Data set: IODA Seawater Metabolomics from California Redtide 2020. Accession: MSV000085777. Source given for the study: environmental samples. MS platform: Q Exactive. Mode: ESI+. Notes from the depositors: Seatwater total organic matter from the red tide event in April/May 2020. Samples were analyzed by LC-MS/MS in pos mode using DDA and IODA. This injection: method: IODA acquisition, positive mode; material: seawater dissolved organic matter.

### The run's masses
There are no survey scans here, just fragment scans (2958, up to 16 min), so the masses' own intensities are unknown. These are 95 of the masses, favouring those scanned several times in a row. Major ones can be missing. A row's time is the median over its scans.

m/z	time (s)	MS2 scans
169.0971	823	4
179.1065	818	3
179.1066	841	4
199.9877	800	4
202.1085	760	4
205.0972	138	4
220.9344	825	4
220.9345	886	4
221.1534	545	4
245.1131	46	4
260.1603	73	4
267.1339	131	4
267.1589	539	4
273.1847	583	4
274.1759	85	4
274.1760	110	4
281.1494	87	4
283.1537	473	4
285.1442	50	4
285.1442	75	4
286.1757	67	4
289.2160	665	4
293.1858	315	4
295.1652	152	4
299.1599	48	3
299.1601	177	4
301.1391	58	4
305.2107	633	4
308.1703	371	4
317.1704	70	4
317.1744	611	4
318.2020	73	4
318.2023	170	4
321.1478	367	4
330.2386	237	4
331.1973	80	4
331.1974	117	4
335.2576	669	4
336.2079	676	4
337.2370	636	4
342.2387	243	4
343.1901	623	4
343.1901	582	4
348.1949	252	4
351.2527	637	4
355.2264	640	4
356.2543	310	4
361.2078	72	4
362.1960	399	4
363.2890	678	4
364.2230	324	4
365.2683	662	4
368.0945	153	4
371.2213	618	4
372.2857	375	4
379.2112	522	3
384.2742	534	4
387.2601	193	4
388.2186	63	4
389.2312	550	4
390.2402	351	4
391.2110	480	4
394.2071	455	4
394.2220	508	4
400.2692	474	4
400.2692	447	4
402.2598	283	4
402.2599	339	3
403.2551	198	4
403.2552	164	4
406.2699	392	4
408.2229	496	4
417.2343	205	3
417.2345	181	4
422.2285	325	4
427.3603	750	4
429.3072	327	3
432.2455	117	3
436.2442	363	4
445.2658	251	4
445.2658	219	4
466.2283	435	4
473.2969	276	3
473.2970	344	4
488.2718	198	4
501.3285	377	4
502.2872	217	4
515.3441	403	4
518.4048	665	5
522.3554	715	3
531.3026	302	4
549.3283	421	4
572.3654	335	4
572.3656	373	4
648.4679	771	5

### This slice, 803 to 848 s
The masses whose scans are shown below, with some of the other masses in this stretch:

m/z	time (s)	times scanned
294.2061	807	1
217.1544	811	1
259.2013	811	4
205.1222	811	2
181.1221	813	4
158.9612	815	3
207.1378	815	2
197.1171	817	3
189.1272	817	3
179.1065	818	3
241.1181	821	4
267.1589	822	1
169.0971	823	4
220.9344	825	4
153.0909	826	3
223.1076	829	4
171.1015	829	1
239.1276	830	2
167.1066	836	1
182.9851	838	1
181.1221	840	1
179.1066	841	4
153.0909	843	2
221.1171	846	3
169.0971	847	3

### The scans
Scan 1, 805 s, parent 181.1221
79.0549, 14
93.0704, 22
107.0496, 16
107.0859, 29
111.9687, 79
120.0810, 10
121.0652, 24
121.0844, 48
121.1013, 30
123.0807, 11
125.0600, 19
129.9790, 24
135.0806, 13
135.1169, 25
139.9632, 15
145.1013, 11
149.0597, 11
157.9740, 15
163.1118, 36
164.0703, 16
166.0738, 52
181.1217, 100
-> Precursor loses H2O to 163.1118, CH2O2 to 135.1169, C4H8 to 125.0600, C2H4O2 to 121.1013. Low-mass fragments fit 163.1118 C11H15O+, 135.1169 C10H15+, 135.0806 C9H11O+, 125.0600 C7H9O2+, 123.0807 C8H11O+, 121.1013 C9H13+, 121.0652 C8H9O+, 120.0810 C8H10N+, 107.0859 C8H11+, 107.0496 C7H7O+, 93.0704 C7H9+. Formula: undetermined. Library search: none.

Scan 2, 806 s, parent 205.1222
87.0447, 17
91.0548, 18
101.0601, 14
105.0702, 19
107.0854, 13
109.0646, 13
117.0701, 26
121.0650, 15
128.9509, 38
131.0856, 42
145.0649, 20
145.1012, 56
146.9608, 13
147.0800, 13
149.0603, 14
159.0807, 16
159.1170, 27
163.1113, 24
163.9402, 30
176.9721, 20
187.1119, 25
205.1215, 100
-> Ion formula C13H17O2+; adduct and structure open. (p = 0.99).
Assigned peaks: 205.1215 precursor | 187.1119 C13H15O+ (loss of H2O) | 163.1113 C11H15O+ (loss of C2H2O) | 159.1170 C12H15+ (loss of CH2O2) | 159.0807 C11H11O+ (loss of C2H6O) | 149.0603 C9H9O2+ (loss of C4H8) | 147.0800 C10H11O+ (loss of C3H6O) | 145.1012 C11H13+ (loss of C2H4O2) | 145.0649 C10H9O+ (loss of C3H8O) | 131.0856 C10H11+ (loss of C3H6O2) | 121.0650 C8H9O+ (loss of C5H8O) | 117.0701 C9H9+ (loss of C4H8O2) | 109.0646 C7H9O+ (loss of C6H8O) | 107.0854 C8H11+ (loss of C5H6O2) | 105.0702 C8H9+ (loss of C5H8O2) | 101.0601 C5H9O2+ (loss of C8H8) | 91.0548 C7H7+ (loss of C6H10O2) | 87.0447 C4H7O2+ (loss of C9H10)

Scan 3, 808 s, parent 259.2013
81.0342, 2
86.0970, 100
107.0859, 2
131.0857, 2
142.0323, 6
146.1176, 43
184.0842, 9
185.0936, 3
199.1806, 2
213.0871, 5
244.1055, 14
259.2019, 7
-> C13H27N2O3+; most likely C13H26N2O3 as [M+H]+. No structure assigned. (p = 0.98). Class: Carboxylic acids and derivatives.
Assigned peaks: 259.2019 precursor | 146.1176 C7H16NO2+ (loss of C6H11NO) | 86.0970 C5H12N+ (loss of C8H15NO3)
Structure candidates for C13H26N2O3 [M+H]+, most likely first: Leu-leu-ome, COC(=O)C(CC(C)C)NC(=O)C(N)CC(C)C (0.23) | something else (0.77)

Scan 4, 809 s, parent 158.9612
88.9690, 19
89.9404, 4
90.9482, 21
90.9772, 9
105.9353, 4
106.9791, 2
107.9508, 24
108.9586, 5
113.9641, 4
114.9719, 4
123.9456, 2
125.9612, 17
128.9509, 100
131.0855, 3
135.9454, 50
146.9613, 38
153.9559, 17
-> Reads as inorganic or metal-containing ion. (p = 0.80)

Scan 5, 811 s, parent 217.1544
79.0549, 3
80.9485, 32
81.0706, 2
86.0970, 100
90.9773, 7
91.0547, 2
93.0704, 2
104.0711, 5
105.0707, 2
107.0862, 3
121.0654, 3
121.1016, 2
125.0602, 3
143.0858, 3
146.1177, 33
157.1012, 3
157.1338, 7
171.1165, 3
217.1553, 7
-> C10H21N2O3+; most likely C10H20N2O3 as [M+H]+. No structure assigned. (p = 0.99). Class: Carboxylic acids and derivatives.
Assigned peaks: 217.1553 precursor | 157.1338 C8H17N2O+ (loss of C2H4O2) | 146.1177 C7H16NO2+ (loss of C3H5NO) | 104.0711 C4H10NO2+ (loss of C6H11NO) | 86.0970 C5H12N+ (loss of C5H9NO3)

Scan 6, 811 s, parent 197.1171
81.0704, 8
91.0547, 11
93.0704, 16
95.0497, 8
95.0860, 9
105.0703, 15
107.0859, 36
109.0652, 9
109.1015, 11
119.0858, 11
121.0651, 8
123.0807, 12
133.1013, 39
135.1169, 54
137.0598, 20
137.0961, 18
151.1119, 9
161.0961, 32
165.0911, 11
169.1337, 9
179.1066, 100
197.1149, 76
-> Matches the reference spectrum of Loliolide. Formula C11H16O3, ion [M+H]+, structure CC1(C)CC(O)CC2(C)OC(=O)C=C12. Belongs to Benzofurans.
Assigned peaks: 179.1066 C11H15O2+ (loss of H2O) | 161.0961 C11H13O+ (loss of 2 H2O) | 151.1119 C10H15O+ (loss of CH2O2) | 137.0961 C9H13O+ (loss of C2H4O2) | 137.0598 C8H9O2+ (loss of C3H8O) | 135.1169 C10H15+ (loss of CH2O3) | 133.1013 C10H13+ (loss of CH2O2 + H2O) | 123.0807 C8H11O+ (loss of C3H6O2) | 121.0651 C8H9O+ (loss of C3H8O2) | 119.0858 C9H11+ (loss of C2H6O3) | 109.1015 C8H13+ (loss of C3H4O3) | 109.0652 C7H9O+ (loss of C4H8O2) | 107.0859 C8H11+ (loss of C3H6O3) | 105.0703 C8H9+ (loss of C3H8O3) | 95.0860 C7H11+ (loss of C4H6O3) | 95.0497 C6H7O+ (loss of C5H10O2) | 93.0704 C7H9+ (loss of C4H8O3) | 91.0547 C7H7+ (loss of C4H10O3) | 81.0704 C6H9+ (loss of C5H8O3)

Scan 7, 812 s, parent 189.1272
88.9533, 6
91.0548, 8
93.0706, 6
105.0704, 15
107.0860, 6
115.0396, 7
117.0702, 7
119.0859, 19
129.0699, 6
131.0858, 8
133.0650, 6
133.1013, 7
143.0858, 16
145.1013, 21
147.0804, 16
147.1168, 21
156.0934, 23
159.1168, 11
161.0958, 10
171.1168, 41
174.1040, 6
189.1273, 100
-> Ion formula C13H17O+; adduct and structure open. (p = 1.00).
Assigned peaks: 189.1273 precursor | 174.1040 C12H14O+• | 171.1168 C13H15+ (loss of H2O) | 161.0958 C11H13O+ (loss of C2H4) | 159.1168 C12H15+ (loss of CH2O) | 156.0934 C12H12+• | 147.1168 C11H15+ (loss of C2H2O) | 147.0804 C10H11O+ (loss of C3H6) | 145.1013 C11H13+ (loss of C2H4O) | 143.0858 C11H11+ (loss of C2H6O) | 133.1013 C10H13+ (loss of C3H4O) | 133.0650 C9H9O+ (loss of C4H8) | 131.0858 C10H11+ (loss of C3H6O) | 129.0699 C10H9+ (loss of C3H8O) | 119.0859 C9H11+ (loss of C4H6O) | 117.0702 C9H9+ (loss of C4H8O) | 107.0860 C8H11+ (loss of C5H6O) | 105.0704 C8H9+ (loss of C5H8O) | 93.0706 C7H9+ (loss of C6H8O) | 91.0548 C7H7+ (loss of C6H10O)

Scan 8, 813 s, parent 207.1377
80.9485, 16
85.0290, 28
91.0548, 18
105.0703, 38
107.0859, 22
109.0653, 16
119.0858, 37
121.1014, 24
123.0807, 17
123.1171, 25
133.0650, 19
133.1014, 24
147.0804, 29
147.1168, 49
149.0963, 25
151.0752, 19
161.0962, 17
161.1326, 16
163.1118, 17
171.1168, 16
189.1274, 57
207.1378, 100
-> Ion formula C13H19O2+; adduct and structure open. (p = 1.00).
Assigned peaks: 207.1378 precursor | 189.1274 C13H17O+ (loss of H2O) | 171.1168 C13H15+ (loss of 2 H2O) | 163.1118 C11H15O+ (loss of C2H4O) | 161.1326 C12H17+ (loss of CH2O2) | 161.0962 C11H13O+ (loss of C2H6O) | 151.0752 C9H11O2+ (loss of C4H8) | 149.0963 C10H13O+ (loss of C3H6O) | 147.1168 C11H15+ (loss of C2H4O2) | 147.0804 C10H11O+ (loss of C3H8O) | 133.1014 C10H13+ (loss of C3H6O2) | 133.0650 C9H9O+ (loss of C4H10O) | 123.1171 C9H15+ (loss of C4H4O2) | 123.0807 C8H11O+ (loss of C5H8O) | 121.1014 C9H13+ (loss of C4H6O2) | 119.0858 C9H11+ (loss of C4H8O2) | 109.0653 C7H9O+ (loss of C6H10O) | 107.0859 C8H11+ (loss of C5H8O2) | 105.0703 C8H9+ (loss of C5H10O2) | 91.0548 C7H7+ (loss of C6H12O2) | 85.0290 C4H5O2+ (loss of C9H14)

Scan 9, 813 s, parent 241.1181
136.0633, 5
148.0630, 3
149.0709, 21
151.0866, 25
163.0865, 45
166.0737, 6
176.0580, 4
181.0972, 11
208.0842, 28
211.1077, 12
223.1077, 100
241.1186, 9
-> C11H17N2O4+; most likely C11H16N2O4 as [M+H]+. No structure assigned. (p = 0.97).
Assigned peaks: 241.1186 precursor | 223.1077 C11H15N2O3+ (loss of H2O) | 211.1077 C10H15N2O3+ (loss of CH2O) | 208.0842 C10H12N2O3+• | 181.0972 C9H13N2O2+ (loss of C2H4O2) | 163.0865 C9H11N2O+ (loss of C2H6O3) | 151.0866 C8H11N2O+ (loss of C3H6O3) | 149.0709 C8H9N2O+ (loss of C3H8O3)

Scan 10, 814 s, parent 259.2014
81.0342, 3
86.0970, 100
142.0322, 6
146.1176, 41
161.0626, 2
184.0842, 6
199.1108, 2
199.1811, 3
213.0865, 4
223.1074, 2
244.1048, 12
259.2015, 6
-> C13H27N2O3+; most likely C13H26N2O3 as [M+H]+. No structure assigned. (p = 0.99).
Assigned peaks: 259.2015 precursor | 146.1176 C7H16NO2+ (loss of C6H11NO) | 86.0970 C5H12N+ (loss of C8H15NO3)
Structure candidates for C13H26N2O3 [M+H]+, most likely first: Leu-leu-ome, COC(=O)C(CC(C)C)NC(=O)C(N)CC(C)C (0.23) | something else (0.77)

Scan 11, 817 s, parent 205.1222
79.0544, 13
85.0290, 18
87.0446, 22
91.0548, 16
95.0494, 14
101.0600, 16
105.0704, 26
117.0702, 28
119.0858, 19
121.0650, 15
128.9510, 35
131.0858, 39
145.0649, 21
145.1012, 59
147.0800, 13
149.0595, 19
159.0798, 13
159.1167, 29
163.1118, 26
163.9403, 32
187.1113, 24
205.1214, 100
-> Precursor loses H2O to 187.1113, C2H2O to 163.1118, CH2O2 to 159.1167, C2H4O2 to 145.1012. Low-mass fragments fit 163.1118 C11H15O+, 159.1167 C12H15+, 145.1012 C11H13+, 131.0858 C10H11+, 121.0650 C8H9O+, 119.0858 C9H11+, 117.0702 C9H9+, 105.0704 C8H9+, 101.0600 C5H9O2+, 95.0494 C6H7O+, 91.0548 C7H7+, 87.0446 C4H7O2+, 85.0290 C4H5O2+, 79.0544 C6H7+. Often a marker: 91.0548 (benzyl or tropylium); isomers are possible. Formula: undetermined. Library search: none.

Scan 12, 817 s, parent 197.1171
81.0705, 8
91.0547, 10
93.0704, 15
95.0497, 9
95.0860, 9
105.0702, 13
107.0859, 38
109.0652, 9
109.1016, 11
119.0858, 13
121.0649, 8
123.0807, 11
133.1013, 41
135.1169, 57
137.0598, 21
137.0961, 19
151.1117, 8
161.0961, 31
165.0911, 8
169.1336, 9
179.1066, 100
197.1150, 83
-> Loliolide, C11H16O3, [M+H]+, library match (level 2). SMILES C1(C)(C)CC(O)CC2(C)OC(=O)C=C12 Isomers are not excluded. Belongs to Organoheterocyclic compounds / Benzofurans.
Assigned peaks: 179.1066 C11H15O2+ (loss of H2O) | 161.0961 C11H13O+ (loss of 2 H2O) | 151.1117 C10H15O+ (loss of CH2O2) | 137.0961 C9H13O+ (loss of C2H4O2) | 137.0598 C8H9O2+ (loss of C3H8O) | 135.1169 C10H15+ (loss of CH2O3) | 133.1013 C10H13+ (loss of CH2O2 + H2O) | 123.0807 C8H11O+ (loss of C3H6O2) | 121.0649 C8H9O+ (loss of C3H8O2) | 119.0858 C9H11+ (loss of C2H6O3) | 109.1016 C8H13+ (loss of C3H4O3) | 109.0652 C7H9O+ (loss of C4H8O2) | 107.0859 C8H11+ (loss of C3H6O3) | 105.0702 C8H9+ (loss of C3H8O3) | 95.0860 C7H11+ (loss of C4H6O3) | 95.0497 C6H7O+ (loss of C5H10O2) | 93.0704 C7H9+ (loss of C4H8O3) | 91.0547 C7H7+ (loss of C4H10O3) | 81.0705 C6H9+ (loss of C5H8O3)

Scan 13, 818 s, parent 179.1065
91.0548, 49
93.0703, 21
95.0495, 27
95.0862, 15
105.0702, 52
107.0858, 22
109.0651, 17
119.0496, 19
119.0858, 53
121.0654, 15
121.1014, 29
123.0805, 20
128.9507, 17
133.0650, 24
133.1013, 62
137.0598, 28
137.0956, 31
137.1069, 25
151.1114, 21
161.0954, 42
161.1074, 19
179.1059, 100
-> C11H15O2+; most likely C11H14O2 as [M+H]+. No structure assigned. (p = 0.75).
Assigned peaks: 179.1059 precursor | 161.0954 C11H13O+ (loss of H2O) | 151.1114 C10H15O+ (loss of CO) | 137.0956 C9H13O+ (loss of C2H2O) | 137.0598 C8H9O2+ (loss of C3H6) | 133.1013 C10H13+ (loss of CH2O2) | 133.0650 C9H9O+ (loss of C2H6O) | 123.0805 C8H11O+ (loss of C3H4O) | 121.1014 C9H13+ (loss of C2H2O2) | 121.0654 C8H9O+ (loss of C3H6O) | 119.0858 C9H11+ (loss of C2H4O2) | 119.0496 C8H7O+ (loss of C3H8O) | 109.0651 C7H9O+ (loss of C4H6O) | 107.0858 C8H11+ (loss of C3H4O2) | 105.0702 C8H9+ (loss of C3H6O2) | 95.0862 C7H11+ (loss of C4H4O2) | 95.0495 C6H7O+ (loss of C5H8O) | 93.0703 C7H9+ (loss of C4H6O2) | 91.0548 C7H7+ (loss of C4H8O2)
Structure candidates, most likely first: Loliolide, CC1(C)CC(O)CC2(C)OC(=O)C=C12 as [M+H-H2O]+ (0.19) | 4a,7-dimethyl-6,8a-dihydro-5H-chromen-2-one, CC1=CC2OC(=O)C=CC2(C)CC1 as [M+H]+ (0.04) | something else (0.77)

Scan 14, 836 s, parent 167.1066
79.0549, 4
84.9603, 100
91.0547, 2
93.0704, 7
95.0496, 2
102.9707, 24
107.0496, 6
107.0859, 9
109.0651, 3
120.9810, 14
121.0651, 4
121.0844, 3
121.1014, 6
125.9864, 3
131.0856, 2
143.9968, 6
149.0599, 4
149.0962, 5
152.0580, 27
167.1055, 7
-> C10H15O2+; most likely C10H14O2 as [M+H]+. No structure assigned. Some main peaks are unassigned, so the spectrum may be mixed.

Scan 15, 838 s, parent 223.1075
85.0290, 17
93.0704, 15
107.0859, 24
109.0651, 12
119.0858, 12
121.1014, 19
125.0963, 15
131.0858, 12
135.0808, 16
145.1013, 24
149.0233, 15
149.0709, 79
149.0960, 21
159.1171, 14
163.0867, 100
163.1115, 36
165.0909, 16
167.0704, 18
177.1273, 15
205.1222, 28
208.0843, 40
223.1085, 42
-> C11H15N2O3+; most likely C11H14N2O3 as [M+H]+. No structure assigned. (p = 0.80).
Assigned peaks: 223.1085 precursor | 208.0843 C10H12N2O3+• | 167.0704 C9H11O3+ (loss of C2H4N2) | 163.0867 C9H11N2O+ (loss of C2H4O2) | 149.0960 C10H13O+ (loss of CH2N2O2) | 149.0709 C8H9N2O+ (loss of C3H6O2) | 149.0233 C8H5O3+ (loss of C3H10N2) | 135.0808 C9H11O+ (loss of C2H4N2O2) | 131.0858 C10H11+ (loss of CH4N2O3) | 125.0963 C8H13O+ (loss of C3H2N2O2) | 121.1014 C9H13+ (loss of C2H2N2O3) | 119.0858 C9H11+ (loss of C2H4N2O3) | 109.0651 C7H9O+ (loss of C4H6N2O2) | 107.0859 C8H11+ (loss of C3H4N2O3) | 93.0704 C7H9+ (loss of C4H6N2O3) | 85.0290 C4H5O2+ (loss of C7H10N2O)

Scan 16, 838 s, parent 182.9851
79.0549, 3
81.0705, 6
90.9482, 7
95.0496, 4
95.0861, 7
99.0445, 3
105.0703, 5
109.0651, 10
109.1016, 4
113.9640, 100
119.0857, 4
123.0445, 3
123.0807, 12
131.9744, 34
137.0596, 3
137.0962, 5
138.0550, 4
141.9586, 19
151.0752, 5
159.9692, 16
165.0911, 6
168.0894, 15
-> Reads as inorganic or metal-containing ion. A better scan would help confirm this. (p = 0.78)

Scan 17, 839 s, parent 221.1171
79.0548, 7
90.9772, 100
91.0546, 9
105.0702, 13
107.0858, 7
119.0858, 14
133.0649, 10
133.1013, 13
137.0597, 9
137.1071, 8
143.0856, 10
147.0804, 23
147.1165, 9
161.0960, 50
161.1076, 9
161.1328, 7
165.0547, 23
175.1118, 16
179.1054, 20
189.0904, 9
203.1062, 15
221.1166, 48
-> Ion formula C13H17O3+; adduct and structure open. (p = 0.99).
Assigned peaks: 221.1166 precursor | 203.1062 C13H15O2+ (loss of H2O) | 189.0904 C12H13O2+ (loss of CH4O) | 175.1118 C12H15O+ (loss of CH2O2) | 165.0547 C9H9O3+ (loss of C4H8) | 161.0960 C11H13O+ (loss of C2H4O2) | 147.1165 C11H15+ (loss of C2H2O3) | 147.0804 C10H11O+ (loss of C3H6O2) | 143.0856 C11H11+ (loss of C2H6O3) | 137.0597 C8H9O2+ (loss of C5H8O) | 133.1013 C10H13+ (loss of C3H4O3) | 133.0649 C9H9O+ (loss of C4H8O2) | 119.0858 C9H11+ (loss of C4H6O3) | 107.0858 C8H11+ (loss of C5H6O3) | 105.0702 C8H9+ (loss of C5H8O3) | 91.0546 C7H7+ (loss of C6H10O3) | 79.0548 C6H7+ (loss of C7H10O3)

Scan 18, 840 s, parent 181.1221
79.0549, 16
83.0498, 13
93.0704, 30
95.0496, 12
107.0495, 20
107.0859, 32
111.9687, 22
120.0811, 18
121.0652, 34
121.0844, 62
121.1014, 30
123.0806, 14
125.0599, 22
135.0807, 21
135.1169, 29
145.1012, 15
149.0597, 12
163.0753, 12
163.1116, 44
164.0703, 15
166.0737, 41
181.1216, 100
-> Precursor loses H2O to 163.1116, CH2O2 to 135.1169, C4H8 to 125.0599, C2H4O2 to 121.1014. Low-mass fragments fit 163.1116 C11H15O+, 135.1169 C10H15+, 135.0807 C9H11O+, 125.0599 C7H9O2+, 123.0806 C8H11O+, 121.1014 C9H13+, 121.0652 C8H9O+, 120.0811 C8H10N+, 107.0859 C8H11+, 107.0495 C7H7O+, 95.0496 C6H7O+, 93.0704 C7H9+. Often a marker: 120.0811 (phenylalanine immonium); isomers are possible. Formula: undetermined. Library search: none.

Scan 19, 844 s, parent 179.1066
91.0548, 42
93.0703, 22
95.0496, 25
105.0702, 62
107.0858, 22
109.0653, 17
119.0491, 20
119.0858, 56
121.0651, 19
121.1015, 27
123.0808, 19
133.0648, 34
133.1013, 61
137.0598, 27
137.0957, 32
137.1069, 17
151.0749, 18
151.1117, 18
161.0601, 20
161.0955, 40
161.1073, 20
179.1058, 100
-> C11H15O2+; most likely C11H14O2 as [M+H]+. No structure assigned. (p = 0.75).
Assigned peaks: 179.1058 precursor | 161.0955 C11H13O+ (loss of H2O) | 151.1117 C10H15O+ (loss of CO) | 151.0749 C9H11O2+ (loss of C2H4) | 137.0957 C9H13O+ (loss of C2H2O) | 137.0598 C8H9O2+ (loss of C3H6) | 133.1013 C10H13+ (loss of CH2O2) | 133.0648 C9H9O+ (loss of C2H6O) | 123.0808 C8H11O+ (loss of C3H4O) | 121.1015 C9H13+ (loss of C2H2O2) | 121.0651 C8H9O+ (loss of C3H6O) | 119.0858 C9H11+ (loss of C2H4O2) | 119.0491 C8H7O+ (loss of C3H8O) | 109.0653 C7H9O+ (loss of C4H6O) | 107.0858 C8H11+ (loss of C3H4O2) | 105.0702 C8H9+ (loss of C3H6O2) | 95.0496 C6H7O+ (loss of C5H8O) | 93.0703 C7H9+ (loss of C4H6O2) | 91.0548 C7H7+ (loss of C4H8O2)
Structure candidates, most likely first: Loliolide, CC1(C)CC(O)CC2(C)OC(=O)C=C12 as [M+H-H2O]+ (0.19) | 4a,7-dimethyl-6,8a-dihydro-5H-chromen-2-one, CC1=CC2OC(=O)C=CC2(C)CC1 as [M+H]+ (0.04) | something else (0.77)

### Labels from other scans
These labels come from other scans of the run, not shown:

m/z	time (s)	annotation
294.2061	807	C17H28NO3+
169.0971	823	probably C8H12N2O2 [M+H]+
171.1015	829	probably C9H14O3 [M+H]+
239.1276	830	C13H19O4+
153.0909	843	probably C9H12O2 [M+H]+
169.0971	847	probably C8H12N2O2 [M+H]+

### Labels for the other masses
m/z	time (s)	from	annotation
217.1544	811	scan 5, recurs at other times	probably C10H20N2O3 [M+H]+ (perhaps background, or a peak's tail)
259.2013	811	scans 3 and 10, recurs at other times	probably C13H26N2O3 [M+H]+ (perhaps background, or a peak's tail)
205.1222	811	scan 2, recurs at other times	C13H17O2+ (perhaps background, or a peak's tail)
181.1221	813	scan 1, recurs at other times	unknown (perhaps background, or a peak's tail)
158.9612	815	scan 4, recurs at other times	probably an inorganic or metal-containing ion (perhaps background, or a peak's tail)
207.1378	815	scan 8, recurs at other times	C13H19O2+ (perhaps background, or a peak's tail)
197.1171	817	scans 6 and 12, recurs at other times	putatively Loliolide, C11H16O3 [M+H]+ (perhaps background, or a peak's tail)
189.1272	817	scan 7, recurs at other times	C13H17O+ (perhaps background, or a peak's tail)
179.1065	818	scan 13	probably C11H14O2 [M+H]+
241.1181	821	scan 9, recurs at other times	probably C11H16N2O4 [M+H]+ (perhaps background, or a peak's tail)
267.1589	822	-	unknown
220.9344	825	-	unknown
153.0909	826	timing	probably [M+H-H2O]+ of the molecule that gives 171.1015 (C9H14O3)
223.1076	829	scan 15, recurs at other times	probably C11H14N2O3 [M+H]+ (perhaps background, or a peak's tail)
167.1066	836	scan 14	probably C10H14O2 [M+H]+ (the spectrum may be mixed)
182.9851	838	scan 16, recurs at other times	probably an inorganic or metal-containing ion (perhaps background, or a peak's tail)
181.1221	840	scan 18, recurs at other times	unknown (perhaps background, or a peak's tail)
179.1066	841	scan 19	probably C11H14O2 [M+H]+
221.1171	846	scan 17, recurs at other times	C13H17O3+ (perhaps background, or a peak's tail)

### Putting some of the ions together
- At 829 s, 2 masses probably come from one molecule, C9H14O3: 171.1015 [M+H]+ and 153.0909 [M+H-H2O]+.